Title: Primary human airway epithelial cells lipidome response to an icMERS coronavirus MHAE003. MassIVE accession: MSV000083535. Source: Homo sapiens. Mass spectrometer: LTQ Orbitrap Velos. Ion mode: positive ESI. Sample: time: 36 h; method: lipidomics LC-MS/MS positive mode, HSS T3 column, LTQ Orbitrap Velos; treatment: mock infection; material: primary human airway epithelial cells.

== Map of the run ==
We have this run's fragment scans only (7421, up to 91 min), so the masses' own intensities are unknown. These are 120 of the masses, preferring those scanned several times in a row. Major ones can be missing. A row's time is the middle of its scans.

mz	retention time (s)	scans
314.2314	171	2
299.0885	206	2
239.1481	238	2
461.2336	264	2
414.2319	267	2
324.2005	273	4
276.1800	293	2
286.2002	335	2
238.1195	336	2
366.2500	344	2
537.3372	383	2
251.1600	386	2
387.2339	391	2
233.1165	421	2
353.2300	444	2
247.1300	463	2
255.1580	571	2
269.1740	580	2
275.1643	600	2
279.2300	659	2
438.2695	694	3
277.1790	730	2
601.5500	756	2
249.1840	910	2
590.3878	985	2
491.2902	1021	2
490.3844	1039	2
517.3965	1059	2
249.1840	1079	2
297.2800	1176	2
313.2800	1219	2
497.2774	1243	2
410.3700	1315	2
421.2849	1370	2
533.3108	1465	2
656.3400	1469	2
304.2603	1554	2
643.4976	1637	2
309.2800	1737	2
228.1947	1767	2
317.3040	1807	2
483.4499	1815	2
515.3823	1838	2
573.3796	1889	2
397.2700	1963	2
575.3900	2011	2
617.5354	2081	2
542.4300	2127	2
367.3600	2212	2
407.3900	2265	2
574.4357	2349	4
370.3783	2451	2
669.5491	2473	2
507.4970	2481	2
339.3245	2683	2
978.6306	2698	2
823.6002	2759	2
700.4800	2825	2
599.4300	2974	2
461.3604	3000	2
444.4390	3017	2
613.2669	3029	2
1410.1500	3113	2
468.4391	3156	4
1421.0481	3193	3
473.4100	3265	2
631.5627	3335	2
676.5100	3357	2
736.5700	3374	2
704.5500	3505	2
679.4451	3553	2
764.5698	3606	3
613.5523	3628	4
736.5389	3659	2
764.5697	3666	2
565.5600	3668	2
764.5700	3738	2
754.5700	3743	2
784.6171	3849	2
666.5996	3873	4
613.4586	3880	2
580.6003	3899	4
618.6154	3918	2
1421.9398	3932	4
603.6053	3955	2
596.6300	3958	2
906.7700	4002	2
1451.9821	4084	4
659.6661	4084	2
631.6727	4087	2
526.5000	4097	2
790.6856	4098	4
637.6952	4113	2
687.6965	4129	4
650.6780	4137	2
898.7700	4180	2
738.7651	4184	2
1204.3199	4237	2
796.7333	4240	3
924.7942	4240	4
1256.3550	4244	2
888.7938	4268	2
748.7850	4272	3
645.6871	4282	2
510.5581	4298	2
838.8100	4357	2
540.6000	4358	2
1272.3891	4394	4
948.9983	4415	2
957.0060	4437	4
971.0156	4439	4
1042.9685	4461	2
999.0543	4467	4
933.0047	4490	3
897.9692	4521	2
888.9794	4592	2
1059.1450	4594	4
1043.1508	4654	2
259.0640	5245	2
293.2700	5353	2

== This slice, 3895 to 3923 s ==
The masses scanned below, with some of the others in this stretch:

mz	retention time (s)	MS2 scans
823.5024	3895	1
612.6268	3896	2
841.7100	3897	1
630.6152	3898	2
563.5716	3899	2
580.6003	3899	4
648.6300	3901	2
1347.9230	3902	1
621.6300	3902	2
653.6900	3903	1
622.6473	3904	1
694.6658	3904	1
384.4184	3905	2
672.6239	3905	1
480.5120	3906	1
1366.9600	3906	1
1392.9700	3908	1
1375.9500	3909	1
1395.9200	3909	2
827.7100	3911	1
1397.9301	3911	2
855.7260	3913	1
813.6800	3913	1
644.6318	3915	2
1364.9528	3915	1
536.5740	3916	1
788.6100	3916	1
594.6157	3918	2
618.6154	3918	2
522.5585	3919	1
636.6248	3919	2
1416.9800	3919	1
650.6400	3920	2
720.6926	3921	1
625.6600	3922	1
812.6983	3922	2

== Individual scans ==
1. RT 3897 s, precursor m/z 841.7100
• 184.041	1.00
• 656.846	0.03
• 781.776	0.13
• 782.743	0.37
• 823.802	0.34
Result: Best ion formula, uncertain: C50H97O9+. This ion alone may not settle the call. Some main peaks are unassigned, so the spectrum may be mixed.

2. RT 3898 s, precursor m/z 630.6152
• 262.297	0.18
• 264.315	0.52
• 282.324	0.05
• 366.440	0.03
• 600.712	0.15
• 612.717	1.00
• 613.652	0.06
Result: The ion is C42H80NO2+. This scan alone may not settle the call. Some main peaks are unassigned, so the spectrum may be mixed.

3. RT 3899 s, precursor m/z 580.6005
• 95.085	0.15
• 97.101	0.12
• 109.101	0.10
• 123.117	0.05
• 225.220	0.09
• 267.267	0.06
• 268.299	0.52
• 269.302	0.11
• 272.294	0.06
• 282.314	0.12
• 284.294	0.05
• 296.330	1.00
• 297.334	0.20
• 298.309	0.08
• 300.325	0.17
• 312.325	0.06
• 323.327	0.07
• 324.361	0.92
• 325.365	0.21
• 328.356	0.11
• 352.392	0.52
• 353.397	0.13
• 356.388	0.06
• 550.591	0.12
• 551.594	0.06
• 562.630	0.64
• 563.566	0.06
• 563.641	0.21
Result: C38H78NO2+; most likely C38H77NO2 as [M+H]+. No structure assigned.
Peak assignments:
95.085 = C7H11+
97.101 = C7H13+
109.101 = C8H13+
123.117 = C9H15+
225.220 = C15H29O+
267.267 = C18H35O+
268.299 = C18H38N+
272.294 = C17H38NO+
282.314 = C19H40N+
284.294 = C18H38NO+
296.330 = C20H42N+
298.309 = C19H40NO+
300.325 = C19H42NO+
312.325 = C20H42NO+
324.361 = C22H46N+
328.356 = C21H46NO+
352.392 = C24H50N+
356.388 = C23H50NO+
550.591 = C37H76NO+ (CH2O lost)

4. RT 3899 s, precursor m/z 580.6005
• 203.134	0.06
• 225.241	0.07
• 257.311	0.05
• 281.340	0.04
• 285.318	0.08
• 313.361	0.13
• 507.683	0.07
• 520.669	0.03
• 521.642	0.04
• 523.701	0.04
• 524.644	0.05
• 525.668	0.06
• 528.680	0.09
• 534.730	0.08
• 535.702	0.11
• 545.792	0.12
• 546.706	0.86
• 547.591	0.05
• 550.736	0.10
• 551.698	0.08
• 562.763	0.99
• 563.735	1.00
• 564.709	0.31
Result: The ion is C38H78NO2+. This scan alone may not settle the call.

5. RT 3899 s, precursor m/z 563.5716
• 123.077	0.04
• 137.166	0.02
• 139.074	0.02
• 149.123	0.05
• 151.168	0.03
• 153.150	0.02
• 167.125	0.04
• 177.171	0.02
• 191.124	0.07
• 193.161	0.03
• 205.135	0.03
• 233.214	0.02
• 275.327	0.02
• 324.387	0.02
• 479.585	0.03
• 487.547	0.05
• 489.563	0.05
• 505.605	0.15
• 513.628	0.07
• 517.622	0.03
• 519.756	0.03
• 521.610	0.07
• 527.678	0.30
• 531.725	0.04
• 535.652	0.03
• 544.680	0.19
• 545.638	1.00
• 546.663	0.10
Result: The ion is C38H75O2+. This scan alone may not settle the call.

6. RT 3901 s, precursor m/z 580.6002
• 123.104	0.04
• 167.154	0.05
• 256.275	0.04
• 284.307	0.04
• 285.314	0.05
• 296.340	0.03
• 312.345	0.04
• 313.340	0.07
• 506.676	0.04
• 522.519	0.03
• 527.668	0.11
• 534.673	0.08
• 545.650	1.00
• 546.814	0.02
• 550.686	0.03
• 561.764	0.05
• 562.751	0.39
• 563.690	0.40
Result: Best ion formula, uncertain: C38H78NO2+. Some main peaks are unassigned, so the spectrum may be mixed.

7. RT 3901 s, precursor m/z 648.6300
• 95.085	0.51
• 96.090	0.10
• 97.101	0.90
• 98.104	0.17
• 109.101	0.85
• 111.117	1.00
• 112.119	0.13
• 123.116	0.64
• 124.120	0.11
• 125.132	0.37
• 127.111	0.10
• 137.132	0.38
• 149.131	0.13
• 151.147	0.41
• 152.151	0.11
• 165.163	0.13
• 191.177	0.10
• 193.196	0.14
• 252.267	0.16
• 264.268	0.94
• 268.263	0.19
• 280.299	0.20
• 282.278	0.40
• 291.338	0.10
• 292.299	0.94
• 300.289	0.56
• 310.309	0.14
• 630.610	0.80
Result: Probably Cer 42:2;O2, C42H81NO3, as [M+H]+.
Peak assignments:
95.085 = C7H11+
97.101 = C7H13+
109.101 = C8H13+
111.117 = C8H15+
123.116 = C9H15+
125.132 = C9H17+
127.111 = C8H15O+
137.132 = C10H17+
149.131 = C11H17+
151.147 = C11H19+
165.163 = C12H21+
193.196 = C14H25+
252.267 = C17H34N+
264.268 = C18H34N+
268.263 = C17H34NO+
280.299 = C19H38N+
282.278 = C18H36NO+
292.299 = C20H38N+
300.289 = C18H38NO2+
310.309 = C20H40NO+

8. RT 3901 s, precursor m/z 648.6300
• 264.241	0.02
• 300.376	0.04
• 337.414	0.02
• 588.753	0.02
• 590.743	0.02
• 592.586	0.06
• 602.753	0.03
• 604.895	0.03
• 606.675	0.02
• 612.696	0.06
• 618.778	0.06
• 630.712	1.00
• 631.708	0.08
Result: The ion is C42H82NO3+. This scan alone may not settle the call.

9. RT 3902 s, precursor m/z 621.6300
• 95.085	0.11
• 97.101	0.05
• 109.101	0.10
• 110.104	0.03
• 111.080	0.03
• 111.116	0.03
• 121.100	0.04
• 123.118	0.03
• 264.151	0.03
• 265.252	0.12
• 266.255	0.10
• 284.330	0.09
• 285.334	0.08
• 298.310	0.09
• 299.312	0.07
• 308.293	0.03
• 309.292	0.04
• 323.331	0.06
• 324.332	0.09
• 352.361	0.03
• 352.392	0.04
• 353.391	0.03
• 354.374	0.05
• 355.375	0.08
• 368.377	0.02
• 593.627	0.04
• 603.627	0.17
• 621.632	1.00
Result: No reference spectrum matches. Formula: undetermined. Low-mass fragments fit 123.118 C9H15+, 121.100 C9H13+, 111.116 C8H15+, 109.101 C8H13+, 97.101 C7H13+, 95.085 C7H11+.

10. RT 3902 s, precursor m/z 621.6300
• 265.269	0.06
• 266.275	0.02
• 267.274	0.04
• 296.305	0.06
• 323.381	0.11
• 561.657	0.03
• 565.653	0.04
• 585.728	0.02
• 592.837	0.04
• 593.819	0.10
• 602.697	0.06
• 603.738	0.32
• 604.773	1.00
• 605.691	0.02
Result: Best ion formula, uncertain: C40H81N2O2+. This ion alone may not settle the call.

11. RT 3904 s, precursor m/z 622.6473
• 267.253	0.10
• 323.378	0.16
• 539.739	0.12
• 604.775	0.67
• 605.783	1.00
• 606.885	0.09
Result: Best ion formula, uncertain: C41H84NO2+.

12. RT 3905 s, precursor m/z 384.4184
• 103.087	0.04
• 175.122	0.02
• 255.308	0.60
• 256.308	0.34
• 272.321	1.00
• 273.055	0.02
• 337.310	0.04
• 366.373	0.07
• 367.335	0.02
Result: The ion is C25H54NO+. This scan alone may not settle the call. Some main peaks are unassigned, so the spectrum may be mixed.

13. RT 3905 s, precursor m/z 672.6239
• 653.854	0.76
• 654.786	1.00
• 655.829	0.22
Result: The ion is C42H83NNaO3+. This ion alone may not settle the call.

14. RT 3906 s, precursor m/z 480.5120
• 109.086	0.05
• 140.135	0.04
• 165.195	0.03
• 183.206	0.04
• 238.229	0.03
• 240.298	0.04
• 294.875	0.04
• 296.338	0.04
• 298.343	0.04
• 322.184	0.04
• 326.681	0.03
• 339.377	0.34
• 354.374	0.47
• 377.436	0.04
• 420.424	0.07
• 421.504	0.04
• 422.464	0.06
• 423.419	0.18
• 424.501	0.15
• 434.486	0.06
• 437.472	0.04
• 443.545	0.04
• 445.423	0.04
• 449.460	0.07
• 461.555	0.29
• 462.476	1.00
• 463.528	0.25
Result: Best ion formula, uncertain: C32H66NO+.
Peak assignments:
354.374 = C23H48NO+ (C9H18 lost)
437.472 = C30H61O+ (C2H5N lost)

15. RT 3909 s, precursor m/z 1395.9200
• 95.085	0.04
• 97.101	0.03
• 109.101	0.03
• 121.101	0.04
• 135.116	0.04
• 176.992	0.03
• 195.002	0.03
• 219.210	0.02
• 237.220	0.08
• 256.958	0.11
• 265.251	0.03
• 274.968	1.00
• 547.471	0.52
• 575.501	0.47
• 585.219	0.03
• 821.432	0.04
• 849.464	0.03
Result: C75H138NaO17P2+; most likely C75H138O17P2 as [M+Na]+. No structure assigned.
Peak assignments:
95.085 = C7H11+
121.101 = C9H13+
135.116 = C10H15+
237.220 = C16H29O+
256.958 = C3H8NaO8P2+
274.968 = C3H10NaO9P2+

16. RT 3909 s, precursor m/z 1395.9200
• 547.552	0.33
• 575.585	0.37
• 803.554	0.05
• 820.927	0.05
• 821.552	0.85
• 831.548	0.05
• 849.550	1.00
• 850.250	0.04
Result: Best ion formula, uncertain: C75H138NaO17P2+. This scan alone may not settle the call. Some main peaks are unassigned, so the spectrum may be mixed.

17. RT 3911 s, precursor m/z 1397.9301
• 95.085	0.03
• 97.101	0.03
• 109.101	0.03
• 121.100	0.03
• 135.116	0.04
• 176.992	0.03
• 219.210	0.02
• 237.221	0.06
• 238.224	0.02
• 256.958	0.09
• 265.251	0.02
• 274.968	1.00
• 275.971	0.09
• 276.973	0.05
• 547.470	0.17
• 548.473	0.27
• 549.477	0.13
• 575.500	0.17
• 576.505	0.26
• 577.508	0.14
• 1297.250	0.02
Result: Best ion formula, uncertain: C75H138NaO17P2+. The selected precursor is its M+2 isotope peak.

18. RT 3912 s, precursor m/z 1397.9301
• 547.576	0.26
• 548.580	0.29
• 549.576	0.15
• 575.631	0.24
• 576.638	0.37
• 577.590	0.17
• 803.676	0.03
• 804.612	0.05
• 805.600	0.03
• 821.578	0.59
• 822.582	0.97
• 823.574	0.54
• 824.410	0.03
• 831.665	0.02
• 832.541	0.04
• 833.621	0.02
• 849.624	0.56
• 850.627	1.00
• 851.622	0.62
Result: Best ion formula, uncertain: C75H138NaO17P2+. The selected precursor is its M+2 isotope peak.

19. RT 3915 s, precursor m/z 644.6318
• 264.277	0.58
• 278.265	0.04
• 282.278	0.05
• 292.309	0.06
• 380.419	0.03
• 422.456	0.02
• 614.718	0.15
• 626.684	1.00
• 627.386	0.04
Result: The ion is C43H82NO2+. This scan alone may not settle the call. Some main peaks are unassigned, so the spectrum may be mixed.

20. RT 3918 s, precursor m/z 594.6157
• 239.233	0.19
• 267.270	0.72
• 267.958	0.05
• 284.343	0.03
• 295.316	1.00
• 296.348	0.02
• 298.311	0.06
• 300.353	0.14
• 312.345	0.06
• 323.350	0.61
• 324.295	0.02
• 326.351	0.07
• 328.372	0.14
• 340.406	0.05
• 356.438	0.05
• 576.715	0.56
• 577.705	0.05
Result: Best ion formula, uncertain: C39H80NO2+. This scan alone may not settle the call. Some main peaks are unassigned, so the spectrum may be mixed.

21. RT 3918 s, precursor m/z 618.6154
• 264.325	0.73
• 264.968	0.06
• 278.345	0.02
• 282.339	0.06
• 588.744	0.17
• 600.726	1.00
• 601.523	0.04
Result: The ion is C41H80NO2+. This scan alone may not settle the call. Some main peaks are unassigned, so the spectrum may be mixed.

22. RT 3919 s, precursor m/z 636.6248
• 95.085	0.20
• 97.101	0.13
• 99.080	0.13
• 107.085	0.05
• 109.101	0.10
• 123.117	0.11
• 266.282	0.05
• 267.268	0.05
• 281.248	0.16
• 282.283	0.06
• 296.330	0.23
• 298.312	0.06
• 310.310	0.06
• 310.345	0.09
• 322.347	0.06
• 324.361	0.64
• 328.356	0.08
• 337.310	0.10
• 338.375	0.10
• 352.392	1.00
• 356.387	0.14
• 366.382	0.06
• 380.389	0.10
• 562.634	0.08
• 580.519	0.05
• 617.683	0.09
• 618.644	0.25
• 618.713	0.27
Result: Best ion formula, uncertain: C41H82NO3+.
Peak assignments:
95.085 = C7H11+
97.101 = C7H13+
99.080 = C6H11O+
107.085 = C8H11+
109.101 = C8H13+
123.117 = C9H15+
266.282 = C18H36N+
267.268 = C18H35O+
281.248 = C18H33O2+
296.330 = C20H42N+
310.310 = C20H40NO+
310.345 = C21H44N+
322.347 = C22H44N+
324.361 = C22H46N+
328.356 = C21H46NO+
337.310 = C22H41O2+
338.375 = C23H48N+
352.392 = C24H50N+
356.387 = C23H50NO+
380.389 = C25H50NO+

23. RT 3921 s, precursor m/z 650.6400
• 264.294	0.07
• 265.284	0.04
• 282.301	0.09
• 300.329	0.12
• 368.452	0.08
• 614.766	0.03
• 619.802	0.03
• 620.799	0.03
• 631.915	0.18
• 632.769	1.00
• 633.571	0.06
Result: The ion is C42H84NO3+. This scan alone may not settle the call.

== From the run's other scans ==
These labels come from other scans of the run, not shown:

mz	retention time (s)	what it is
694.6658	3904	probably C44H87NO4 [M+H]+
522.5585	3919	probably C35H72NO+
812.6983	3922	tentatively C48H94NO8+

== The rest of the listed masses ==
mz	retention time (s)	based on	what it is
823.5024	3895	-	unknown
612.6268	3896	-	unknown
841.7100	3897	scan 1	tentatively C50H97O9+ (the spectrum may be mixed)
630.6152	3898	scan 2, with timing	probably [M+H-H2O]+ of the molecule that gives 648.6300 (likely Cer 42:2;O2)
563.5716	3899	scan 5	probably C38H75O2+
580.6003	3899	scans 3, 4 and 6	probably C38H77NO2 [M+H]+
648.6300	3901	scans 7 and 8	likely Cer 42:2;O2, C42H81NO3 [M+H]+
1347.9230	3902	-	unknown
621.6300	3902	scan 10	tentatively C40H81N2O2+
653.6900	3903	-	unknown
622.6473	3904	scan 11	tentatively C41H84NO2+
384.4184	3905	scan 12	probably C25H54NO+ (the spectrum may be mixed)
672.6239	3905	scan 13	probably C42H83NNaO3+
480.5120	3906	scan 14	tentatively C32H66NO+
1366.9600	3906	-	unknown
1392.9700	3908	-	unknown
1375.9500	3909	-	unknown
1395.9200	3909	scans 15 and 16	probably C75H138O17P2 [M+Na]+
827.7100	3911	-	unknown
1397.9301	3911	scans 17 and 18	perhaps an isotope peak of C75H138NaO17P2+
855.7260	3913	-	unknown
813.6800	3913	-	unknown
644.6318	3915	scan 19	probably C43H82NO2+ (the spectrum may be mixed)
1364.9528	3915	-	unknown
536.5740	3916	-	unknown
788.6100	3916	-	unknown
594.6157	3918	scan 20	tentatively C39H80NO2+ (the spectrum may be mixed)
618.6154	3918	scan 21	probably C41H80NO2+ (the spectrum may be mixed)
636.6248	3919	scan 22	tentatively C41H82NO3+
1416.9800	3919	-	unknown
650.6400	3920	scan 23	probably C42H84NO3+
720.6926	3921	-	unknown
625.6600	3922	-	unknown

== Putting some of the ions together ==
- At 3901 s, 2 masses probably come from one molecule, likely Cer 42:2;O2 (C42H81NO3): 648.6300 [M+H]+ and 630.6152 [M+H-H2O]+.